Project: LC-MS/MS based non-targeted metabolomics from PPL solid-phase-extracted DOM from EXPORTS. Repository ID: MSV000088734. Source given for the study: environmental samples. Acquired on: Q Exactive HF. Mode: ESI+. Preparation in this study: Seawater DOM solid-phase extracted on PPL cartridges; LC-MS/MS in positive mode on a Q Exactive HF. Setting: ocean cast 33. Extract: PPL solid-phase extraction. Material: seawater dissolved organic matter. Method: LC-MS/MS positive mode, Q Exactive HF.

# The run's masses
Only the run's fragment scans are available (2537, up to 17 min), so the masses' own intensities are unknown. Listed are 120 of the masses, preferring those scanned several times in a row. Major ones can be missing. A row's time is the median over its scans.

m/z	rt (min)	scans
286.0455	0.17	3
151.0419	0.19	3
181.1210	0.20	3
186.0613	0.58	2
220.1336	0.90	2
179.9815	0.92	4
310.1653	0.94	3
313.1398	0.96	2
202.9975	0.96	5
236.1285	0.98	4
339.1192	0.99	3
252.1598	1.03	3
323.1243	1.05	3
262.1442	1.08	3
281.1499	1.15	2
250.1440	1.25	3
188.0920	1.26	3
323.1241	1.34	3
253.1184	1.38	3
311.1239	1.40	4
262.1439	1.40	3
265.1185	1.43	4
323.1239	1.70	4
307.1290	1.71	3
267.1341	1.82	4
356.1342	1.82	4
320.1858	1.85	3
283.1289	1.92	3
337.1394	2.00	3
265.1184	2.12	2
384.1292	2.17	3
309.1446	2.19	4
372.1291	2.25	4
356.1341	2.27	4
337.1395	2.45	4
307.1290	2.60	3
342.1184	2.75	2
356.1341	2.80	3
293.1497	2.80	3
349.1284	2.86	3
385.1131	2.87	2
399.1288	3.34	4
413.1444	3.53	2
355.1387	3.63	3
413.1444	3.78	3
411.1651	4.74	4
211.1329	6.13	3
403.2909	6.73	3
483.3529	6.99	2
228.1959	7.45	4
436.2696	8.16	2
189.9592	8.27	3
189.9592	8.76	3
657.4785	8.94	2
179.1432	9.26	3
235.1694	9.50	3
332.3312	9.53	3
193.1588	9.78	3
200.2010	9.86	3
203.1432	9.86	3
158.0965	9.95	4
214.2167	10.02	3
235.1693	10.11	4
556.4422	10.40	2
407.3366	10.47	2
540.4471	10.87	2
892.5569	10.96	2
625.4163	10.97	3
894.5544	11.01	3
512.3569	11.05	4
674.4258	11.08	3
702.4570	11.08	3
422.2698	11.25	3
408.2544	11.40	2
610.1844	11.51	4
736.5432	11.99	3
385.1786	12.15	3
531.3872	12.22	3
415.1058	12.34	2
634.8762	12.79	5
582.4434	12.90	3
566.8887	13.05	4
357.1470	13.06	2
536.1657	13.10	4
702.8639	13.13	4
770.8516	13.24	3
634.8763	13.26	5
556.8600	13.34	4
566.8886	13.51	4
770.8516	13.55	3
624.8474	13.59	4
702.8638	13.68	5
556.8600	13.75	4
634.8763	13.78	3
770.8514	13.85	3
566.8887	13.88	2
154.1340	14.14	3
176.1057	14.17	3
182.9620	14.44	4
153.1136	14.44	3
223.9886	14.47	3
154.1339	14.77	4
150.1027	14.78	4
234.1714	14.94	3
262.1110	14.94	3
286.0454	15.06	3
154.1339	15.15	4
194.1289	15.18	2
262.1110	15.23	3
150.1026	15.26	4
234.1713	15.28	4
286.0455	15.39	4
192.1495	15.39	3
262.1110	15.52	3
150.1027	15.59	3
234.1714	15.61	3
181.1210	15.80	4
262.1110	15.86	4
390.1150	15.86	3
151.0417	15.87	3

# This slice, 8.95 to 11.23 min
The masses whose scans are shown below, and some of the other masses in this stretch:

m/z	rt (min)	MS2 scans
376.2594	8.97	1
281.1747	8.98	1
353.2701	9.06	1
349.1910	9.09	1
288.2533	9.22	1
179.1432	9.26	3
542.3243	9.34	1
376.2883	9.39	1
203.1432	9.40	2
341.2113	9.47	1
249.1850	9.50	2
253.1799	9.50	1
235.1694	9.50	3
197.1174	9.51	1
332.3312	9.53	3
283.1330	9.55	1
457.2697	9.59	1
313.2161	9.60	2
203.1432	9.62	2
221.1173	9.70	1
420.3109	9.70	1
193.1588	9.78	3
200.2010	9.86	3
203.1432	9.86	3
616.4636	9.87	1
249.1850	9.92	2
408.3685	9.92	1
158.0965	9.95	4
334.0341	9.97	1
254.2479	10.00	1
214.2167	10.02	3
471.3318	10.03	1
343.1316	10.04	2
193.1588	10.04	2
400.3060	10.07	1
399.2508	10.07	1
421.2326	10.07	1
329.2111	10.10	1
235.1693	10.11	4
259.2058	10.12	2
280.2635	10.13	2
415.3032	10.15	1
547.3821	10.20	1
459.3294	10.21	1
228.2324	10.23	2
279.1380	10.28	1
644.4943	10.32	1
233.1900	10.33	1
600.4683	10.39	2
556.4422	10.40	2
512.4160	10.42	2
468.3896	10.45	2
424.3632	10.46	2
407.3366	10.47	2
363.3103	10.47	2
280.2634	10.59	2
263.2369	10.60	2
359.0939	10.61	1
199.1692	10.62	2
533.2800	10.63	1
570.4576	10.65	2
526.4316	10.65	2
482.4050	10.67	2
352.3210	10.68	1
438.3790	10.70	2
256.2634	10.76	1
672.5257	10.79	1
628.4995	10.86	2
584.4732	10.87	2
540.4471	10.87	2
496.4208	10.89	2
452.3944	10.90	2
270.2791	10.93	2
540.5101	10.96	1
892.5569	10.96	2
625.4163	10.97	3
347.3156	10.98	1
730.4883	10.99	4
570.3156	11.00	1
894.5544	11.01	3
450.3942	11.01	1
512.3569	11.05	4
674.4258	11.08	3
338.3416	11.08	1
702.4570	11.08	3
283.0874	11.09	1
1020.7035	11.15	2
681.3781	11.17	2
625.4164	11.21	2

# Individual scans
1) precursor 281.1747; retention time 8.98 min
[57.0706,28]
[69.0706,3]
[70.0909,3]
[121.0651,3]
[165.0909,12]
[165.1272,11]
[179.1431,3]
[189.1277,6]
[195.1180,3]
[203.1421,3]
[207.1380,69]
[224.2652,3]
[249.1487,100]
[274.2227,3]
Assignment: The ion is C16H25O4+.

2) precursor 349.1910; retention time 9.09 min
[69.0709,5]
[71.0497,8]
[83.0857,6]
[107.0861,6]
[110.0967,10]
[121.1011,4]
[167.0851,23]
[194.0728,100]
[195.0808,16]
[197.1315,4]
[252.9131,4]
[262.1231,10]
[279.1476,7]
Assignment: The ion is C22H25N2O2+.

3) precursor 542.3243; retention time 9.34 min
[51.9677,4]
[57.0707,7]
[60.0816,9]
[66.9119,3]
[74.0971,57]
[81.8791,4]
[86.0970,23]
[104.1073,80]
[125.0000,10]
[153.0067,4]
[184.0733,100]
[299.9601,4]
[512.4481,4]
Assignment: LPC 20:5, C28H48NO7P, [M+H]+; lysophosphatidylcholine by its class-specific fragments.

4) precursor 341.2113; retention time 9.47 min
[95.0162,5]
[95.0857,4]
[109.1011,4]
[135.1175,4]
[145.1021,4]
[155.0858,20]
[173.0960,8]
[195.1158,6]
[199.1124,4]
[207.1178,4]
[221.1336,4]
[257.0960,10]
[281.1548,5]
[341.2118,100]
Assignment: Best ion formula, uncertain: C22H29O3+.

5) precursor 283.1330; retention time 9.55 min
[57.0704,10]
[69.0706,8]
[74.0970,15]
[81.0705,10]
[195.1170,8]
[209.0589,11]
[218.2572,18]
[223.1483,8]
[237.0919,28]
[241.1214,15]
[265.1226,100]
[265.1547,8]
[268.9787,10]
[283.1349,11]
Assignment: The ion is C18H19O3+.

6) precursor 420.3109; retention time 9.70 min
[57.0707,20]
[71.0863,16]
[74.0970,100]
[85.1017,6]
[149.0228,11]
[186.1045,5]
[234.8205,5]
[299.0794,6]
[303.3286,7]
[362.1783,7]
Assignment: The ion is C25H42NO4+.

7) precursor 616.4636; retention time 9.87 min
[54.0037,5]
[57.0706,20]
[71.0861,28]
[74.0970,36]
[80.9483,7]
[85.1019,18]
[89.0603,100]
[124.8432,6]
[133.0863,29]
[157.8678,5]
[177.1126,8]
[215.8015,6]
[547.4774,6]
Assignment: Best ion formula, uncertain: C30H66NO11+. Class: Organooxygen compounds.

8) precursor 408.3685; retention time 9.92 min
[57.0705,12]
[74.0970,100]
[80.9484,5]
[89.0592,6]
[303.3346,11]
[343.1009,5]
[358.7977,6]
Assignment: Best ion formula, uncertain: C22H50NO5+. This spectrum alone may not be enough to confirm it.

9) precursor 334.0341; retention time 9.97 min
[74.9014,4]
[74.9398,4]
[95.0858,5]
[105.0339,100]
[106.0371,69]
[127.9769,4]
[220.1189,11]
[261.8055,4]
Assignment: Formula candidates: C10H12N3O8S+ 0.79. Top candidate: [M+H]+ of C10H11N3O8S. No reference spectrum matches.

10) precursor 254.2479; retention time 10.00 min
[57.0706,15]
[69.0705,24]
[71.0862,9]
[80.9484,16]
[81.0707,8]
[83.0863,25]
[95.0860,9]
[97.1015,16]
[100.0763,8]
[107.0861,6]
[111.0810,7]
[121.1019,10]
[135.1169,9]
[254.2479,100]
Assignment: The ion is C16H32NO+.

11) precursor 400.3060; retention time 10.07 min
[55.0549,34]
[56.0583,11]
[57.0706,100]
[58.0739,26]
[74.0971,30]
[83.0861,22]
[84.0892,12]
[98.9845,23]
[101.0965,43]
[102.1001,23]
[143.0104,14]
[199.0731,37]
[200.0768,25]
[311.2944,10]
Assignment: The ion is C22H42NO5+. Class: Benzene and substituted derivatives.

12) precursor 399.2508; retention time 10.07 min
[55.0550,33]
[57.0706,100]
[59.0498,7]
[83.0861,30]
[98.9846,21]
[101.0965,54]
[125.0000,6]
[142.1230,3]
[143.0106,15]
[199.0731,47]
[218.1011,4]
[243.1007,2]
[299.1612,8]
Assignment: [M+H]+, C18H39O7P, CCCCOCCOP(=O)(OCCOCCCC)OCCOCCCC, Tri(butoxyethyl)phosphate [level 2]. Belongs to Organic acids and derivatives / Organic phosphoric acids and derivatives.

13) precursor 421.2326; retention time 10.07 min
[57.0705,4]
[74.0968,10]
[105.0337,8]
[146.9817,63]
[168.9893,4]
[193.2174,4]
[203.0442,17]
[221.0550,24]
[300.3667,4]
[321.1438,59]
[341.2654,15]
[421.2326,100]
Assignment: Elutes with scan 12, and together they fit one molecule, C18H39O7P, as [M+H]+ there and [M+Na]+ here. The ion is then C18H39NaO7P+.
Chance of each structure for C18H39O7P [M+Na]+: Tri(butoxyethyl)phosphate, CCCCOCCOP(=O)(OCCOCCCC)OCCOCCCC 17% | not listed 83%

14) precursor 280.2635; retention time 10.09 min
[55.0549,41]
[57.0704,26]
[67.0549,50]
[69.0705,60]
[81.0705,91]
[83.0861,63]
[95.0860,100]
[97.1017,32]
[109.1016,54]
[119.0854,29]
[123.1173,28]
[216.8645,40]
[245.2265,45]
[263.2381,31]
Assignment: The ion is C18H34NO+. Class: Fatty Acyls.

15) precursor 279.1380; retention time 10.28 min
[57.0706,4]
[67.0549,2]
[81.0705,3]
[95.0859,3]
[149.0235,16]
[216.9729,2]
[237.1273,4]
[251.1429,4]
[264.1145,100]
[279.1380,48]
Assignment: The ion is C19H19O2+.

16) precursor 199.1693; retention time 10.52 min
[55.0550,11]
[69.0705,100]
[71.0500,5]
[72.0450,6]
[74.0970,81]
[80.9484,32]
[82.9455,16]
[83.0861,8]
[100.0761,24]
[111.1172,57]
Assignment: The ion is C12H23O2+.
Chance of each structure: CC(C)C(=O)OCC(C)(C)C(O)C(C)C as [M+H-H2O]+ 12% | [(E)-6-methylhept-4-enyl] 2-methylpropanoate, CC(C)C=CCCCOC(=O)C(C)C as [M+H]+ 3% | not listed 85%

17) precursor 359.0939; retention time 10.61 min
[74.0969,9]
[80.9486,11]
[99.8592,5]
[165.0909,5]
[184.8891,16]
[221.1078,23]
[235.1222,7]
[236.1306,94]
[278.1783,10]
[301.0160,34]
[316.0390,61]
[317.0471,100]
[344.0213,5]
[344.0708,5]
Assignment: Precursor loses C3H6 to 317.0471. Low-mass fragments fit 74.0969 C4H12N+. No formula scored well. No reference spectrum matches.

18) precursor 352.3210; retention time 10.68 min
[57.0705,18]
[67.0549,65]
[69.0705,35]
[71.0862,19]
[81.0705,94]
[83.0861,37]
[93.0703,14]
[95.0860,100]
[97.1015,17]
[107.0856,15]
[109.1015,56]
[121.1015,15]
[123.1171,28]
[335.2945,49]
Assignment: The ion is C22H42NO2+. Class: Fatty Acyls.

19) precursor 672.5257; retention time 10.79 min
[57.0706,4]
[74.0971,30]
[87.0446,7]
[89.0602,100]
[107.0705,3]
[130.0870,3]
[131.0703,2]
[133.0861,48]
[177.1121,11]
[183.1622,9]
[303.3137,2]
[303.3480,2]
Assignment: Best ion formula, uncertain: C34H74NO11+. Class: Organooxygen compounds.

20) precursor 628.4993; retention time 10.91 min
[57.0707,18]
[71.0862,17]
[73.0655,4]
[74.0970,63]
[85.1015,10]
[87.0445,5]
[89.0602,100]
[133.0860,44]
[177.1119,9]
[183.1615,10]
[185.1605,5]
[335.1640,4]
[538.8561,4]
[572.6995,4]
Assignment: Best ion formula, uncertain: C32H70NO10+. Class: Organooxygen compounds.

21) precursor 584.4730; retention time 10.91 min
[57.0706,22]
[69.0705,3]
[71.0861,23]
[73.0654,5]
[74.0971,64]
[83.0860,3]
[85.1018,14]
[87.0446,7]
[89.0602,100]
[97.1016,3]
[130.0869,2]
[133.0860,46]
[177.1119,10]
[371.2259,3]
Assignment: The ion is C30H66NO9+. Class: Organooxygen compounds.

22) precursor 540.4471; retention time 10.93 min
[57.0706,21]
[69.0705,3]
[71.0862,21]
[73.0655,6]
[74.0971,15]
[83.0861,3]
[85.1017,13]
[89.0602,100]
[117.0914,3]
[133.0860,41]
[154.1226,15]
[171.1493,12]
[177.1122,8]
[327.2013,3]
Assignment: Tentatively CCCCCCCCCCCCCCOCCOCCOCCOCCOCCOCCOCCO or a related isomer (C28H58O8, [M+NH4]+). Class: Organooxygen compounds.

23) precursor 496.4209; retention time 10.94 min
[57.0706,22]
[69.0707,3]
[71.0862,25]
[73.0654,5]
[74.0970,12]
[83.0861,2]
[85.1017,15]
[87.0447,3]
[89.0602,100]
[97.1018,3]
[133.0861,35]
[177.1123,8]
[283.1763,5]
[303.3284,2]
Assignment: Tentatively 3,6,9,12,15,18-Hexaoxadotriacontan-1-ol, CCCCCCCCCCCCCCOCCOCCOCCOCCOCCOCCO or a related isomer (C26H54O7, [M+NH4]+). Class: Organooxygen compounds.

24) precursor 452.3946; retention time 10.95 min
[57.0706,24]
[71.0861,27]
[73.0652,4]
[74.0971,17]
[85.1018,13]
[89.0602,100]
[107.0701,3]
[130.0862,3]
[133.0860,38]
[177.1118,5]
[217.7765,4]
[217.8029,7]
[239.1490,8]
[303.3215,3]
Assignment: Tentatively CCCCCCCCCCCCCCOCCOCCOCCOCCOCCO or a related isomer (C24H50O6, [M+NH4]+). Class: Organooxygen compounds.

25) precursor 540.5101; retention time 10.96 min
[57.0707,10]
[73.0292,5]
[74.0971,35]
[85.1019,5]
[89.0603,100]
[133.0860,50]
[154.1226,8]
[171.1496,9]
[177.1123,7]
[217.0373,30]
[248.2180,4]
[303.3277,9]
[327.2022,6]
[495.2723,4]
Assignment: Low-mass fragments fit 171.1496 C9H19N2O+, 133.0860 C6H13O3+, 89.0603 C4H9O2+, 85.1019 C6H13+, 74.0971 C4H12N+. Possible markers: 133.0860 (polyethylene glycol unit), 89.0603 (polyethylene glycol unit). No formula scored well. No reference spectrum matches.

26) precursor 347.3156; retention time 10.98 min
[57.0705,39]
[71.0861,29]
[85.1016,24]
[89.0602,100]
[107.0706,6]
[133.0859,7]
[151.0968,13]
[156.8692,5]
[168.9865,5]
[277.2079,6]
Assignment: [M+H]+ of C20H42O4; probably 2-[2-(2-tetradecoxyethoxy)ethoxy]ethanol, CCCCCCCCCCCCCCOCCOCCOCCO or a near isomer. Class: Organooxygen compounds.

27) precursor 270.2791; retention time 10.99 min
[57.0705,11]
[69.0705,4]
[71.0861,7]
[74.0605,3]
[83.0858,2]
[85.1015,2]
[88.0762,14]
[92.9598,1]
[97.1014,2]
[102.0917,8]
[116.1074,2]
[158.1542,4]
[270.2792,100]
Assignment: Tentatively Heptadecanamide, CCCCCCCCCCCCCCCCC(N)=O or a related isomer (C17H35NO, [M+H]+). Class: Fatty Acyls.

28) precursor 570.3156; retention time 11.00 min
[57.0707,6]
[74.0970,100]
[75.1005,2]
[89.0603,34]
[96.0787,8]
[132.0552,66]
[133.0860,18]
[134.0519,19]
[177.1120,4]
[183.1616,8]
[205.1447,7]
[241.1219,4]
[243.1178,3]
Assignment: Low-mass fragments fit 133.0860 C6H13O3+, 89.0603 C4H9O2+, 74.0970 C4H12N+. Possible markers: 133.0860 (polyethylene glycol unit), 89.0603 (polyethylene glycol unit). No formula scored well. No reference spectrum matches.

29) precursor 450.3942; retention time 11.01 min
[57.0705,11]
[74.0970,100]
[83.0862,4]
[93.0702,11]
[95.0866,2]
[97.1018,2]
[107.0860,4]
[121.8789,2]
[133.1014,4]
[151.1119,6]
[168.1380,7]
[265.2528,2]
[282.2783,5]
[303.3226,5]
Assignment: Best ion formula, uncertain: C28H52NO3+.

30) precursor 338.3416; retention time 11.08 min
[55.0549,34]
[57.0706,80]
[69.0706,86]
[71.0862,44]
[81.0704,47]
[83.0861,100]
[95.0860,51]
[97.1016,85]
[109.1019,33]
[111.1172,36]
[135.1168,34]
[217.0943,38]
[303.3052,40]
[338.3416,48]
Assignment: Precursor loses H2O + NH3 to 303.3052. Likely formula C22H43NO ([M+H]+, ion C22H44NO+). Class: Fatty Acyls.

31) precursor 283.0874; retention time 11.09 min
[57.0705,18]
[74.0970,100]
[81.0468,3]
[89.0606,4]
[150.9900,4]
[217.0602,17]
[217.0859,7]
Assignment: Low-mass fragments fit 74.0970 C4H12N+, 57.0705 C4H9+. No formula scored well. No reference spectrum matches.

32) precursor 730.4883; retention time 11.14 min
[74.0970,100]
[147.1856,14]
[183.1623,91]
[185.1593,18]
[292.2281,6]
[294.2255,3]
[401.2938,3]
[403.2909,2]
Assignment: Low-mass fragments fit 74.0970 C4H12N+. Formula candidates: C42H68NO9+ 0.29. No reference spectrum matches.

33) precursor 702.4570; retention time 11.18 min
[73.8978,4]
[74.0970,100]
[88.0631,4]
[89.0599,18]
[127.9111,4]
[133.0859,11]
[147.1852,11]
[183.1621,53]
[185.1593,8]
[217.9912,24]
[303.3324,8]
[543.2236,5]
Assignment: Low-mass fragments fit 133.0859 C6H13O3+, 89.0599 C4H9O2+, 74.0970 C4H12N+. Possible markers: 89.0599 (polyethylene glycol unit). No formula scored well. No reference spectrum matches.

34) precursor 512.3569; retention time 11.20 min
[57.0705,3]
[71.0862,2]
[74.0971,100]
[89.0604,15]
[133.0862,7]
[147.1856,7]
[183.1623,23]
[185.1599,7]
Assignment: Low-mass fragments fit 133.0862 C6H13O3+, 89.0604 C4H9O2+, 74.0971 C4H12N+. Possible markers: 89.0604 (polyethylene glycol unit). Formula candidates: C28H50NO7+ 0.28. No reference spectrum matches.

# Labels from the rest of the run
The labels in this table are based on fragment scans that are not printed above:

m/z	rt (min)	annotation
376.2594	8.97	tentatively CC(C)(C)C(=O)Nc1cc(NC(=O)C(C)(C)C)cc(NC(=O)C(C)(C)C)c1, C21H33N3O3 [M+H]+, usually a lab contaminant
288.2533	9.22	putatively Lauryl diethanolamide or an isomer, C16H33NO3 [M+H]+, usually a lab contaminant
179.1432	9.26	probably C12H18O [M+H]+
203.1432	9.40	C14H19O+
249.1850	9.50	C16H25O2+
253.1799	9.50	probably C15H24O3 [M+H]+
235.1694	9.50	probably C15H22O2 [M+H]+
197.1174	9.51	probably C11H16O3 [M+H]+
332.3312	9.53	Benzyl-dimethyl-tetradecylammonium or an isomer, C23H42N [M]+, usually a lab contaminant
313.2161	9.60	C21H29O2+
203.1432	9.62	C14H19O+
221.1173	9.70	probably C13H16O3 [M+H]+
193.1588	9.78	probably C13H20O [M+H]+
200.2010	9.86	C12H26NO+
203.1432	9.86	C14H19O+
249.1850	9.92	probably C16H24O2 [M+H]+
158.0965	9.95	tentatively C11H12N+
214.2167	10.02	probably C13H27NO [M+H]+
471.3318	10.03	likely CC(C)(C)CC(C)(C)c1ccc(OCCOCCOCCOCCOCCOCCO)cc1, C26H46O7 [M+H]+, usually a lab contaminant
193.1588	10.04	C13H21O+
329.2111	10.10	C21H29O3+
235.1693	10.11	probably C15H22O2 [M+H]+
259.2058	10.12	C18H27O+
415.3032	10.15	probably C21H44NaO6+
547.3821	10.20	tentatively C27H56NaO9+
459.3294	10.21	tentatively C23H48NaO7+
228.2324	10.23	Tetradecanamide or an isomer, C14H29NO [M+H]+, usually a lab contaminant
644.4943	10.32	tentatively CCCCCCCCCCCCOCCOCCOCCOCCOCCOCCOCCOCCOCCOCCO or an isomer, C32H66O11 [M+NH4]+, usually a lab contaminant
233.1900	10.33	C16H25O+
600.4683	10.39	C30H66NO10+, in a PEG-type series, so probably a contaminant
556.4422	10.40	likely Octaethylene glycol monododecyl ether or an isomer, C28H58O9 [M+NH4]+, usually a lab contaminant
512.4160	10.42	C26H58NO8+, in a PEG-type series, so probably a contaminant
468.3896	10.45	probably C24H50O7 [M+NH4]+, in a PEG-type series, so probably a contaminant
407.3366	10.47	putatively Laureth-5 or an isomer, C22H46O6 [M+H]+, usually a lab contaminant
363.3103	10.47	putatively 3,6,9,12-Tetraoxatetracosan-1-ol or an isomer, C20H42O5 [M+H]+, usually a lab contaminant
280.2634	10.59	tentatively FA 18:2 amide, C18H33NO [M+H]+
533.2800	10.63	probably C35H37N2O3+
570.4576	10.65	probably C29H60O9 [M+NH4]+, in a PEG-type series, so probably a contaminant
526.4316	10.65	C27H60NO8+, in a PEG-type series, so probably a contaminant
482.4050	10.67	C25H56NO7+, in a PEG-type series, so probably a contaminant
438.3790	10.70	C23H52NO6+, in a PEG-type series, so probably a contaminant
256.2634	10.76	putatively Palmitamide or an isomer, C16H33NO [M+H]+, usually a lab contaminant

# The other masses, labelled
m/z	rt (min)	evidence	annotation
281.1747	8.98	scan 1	C16H25O4+
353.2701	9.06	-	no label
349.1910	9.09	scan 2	C22H25N2O2+
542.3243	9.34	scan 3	LPC 20:5, C28H48NO7P [M+H]+
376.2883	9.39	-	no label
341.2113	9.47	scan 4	tentatively C22H29O3+
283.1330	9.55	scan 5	C18H19O3+
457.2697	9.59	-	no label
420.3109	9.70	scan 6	C25H42NO4+
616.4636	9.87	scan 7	tentatively C30H66NO11+
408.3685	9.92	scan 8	tentatively C22H50NO5+
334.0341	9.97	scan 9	no label
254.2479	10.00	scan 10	C16H32NO+
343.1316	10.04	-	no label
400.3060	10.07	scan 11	C22H42NO5+
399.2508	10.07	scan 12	putatively Tri(butoxyethyl)phosphate, C18H39O7P [M+H]+, usually a lab contaminant
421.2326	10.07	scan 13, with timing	probably [M+Na]+ of the molecule that gives 399.2508 (putatively Tri(butoxyethyl)phosphate), usually a lab contaminant
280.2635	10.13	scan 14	C18H34NO+
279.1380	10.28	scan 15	C19H19O2+
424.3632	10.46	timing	probably [M+NH4]+ of the molecule that gives 407.3366 (putatively Laureth-5 or an isomer), usually a lab contaminant
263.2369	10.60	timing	probably [M+H-NH3]+ of the molecule that gives 280.2634 (tentatively FA 18:2 amide)
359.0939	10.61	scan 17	no label
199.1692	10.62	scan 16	C12H23O2+
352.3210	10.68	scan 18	C22H42NO2+
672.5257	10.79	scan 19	tentatively C34H74NO11+, in a PEG-type series, so probably a contaminant
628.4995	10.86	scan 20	tentatively C32H70NO10+, in a PEG-type series, so probably a contaminant
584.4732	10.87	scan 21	C30H66NO9+, in a PEG-type series, so probably a contaminant
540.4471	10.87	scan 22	tentatively CCCCCCCCCCCCCCOCCOCCOCCOCCOCCOCCOCCO or an isomer, C28H58O8 [M+NH4]+, usually a lab contaminant
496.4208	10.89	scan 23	tentatively 3,6,9,12,15,18-Hexaoxadotriacontan-1-ol or an isomer, C26H54O7 [M+NH4]+, usually a lab contaminant
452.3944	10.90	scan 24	tentatively CCCCCCCCCCCCCCOCCOCCOCCOCCOCCO or an isomer, C24H50O6 [M+NH4]+, usually a lab contaminant
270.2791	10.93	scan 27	tentatively Heptadecanamide or an isomer, C17H35NO [M+H]+, usually a lab contaminant
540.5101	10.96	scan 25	no label
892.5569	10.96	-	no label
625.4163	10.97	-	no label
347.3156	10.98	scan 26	likely 2-[2-(2-tetradecoxyethoxy)ethoxy]ethanol or an isomer, C20H42O4 [M+H]+, usually a lab contaminant
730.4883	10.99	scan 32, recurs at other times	no label (perhaps background, or a peak's tail)
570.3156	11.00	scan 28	no label
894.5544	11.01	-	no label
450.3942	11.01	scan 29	tentatively C28H52NO3+
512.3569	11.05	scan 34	no label
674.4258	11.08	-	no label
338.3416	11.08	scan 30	probably C22H43NO [M+H]+
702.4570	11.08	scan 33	no label
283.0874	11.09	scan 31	no label
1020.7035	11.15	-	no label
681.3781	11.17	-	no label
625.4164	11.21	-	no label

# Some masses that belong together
- At 10.07 min, 2 masses probably come from one molecule, putatively Tri(butoxyethyl)phosphate (C18H39O7P), usually a lab contaminant: 399.2508 [M+H]+ and 421.2326 [M+Na]+.
- At 10.47 min, 2 masses probably come from one molecule, putatively Laureth-5 or an isomer (C22H46O6), usually a lab contaminant: 407.3366 [M+H]+ and 424.3632 [M+NH4]+.
- At 10.59 min, 2 masses probably come from one molecule, tentatively FA 18:2 amide (C18H33NO): 280.2634 [M+H]+ and 263.2369 [M+H-NH3]+.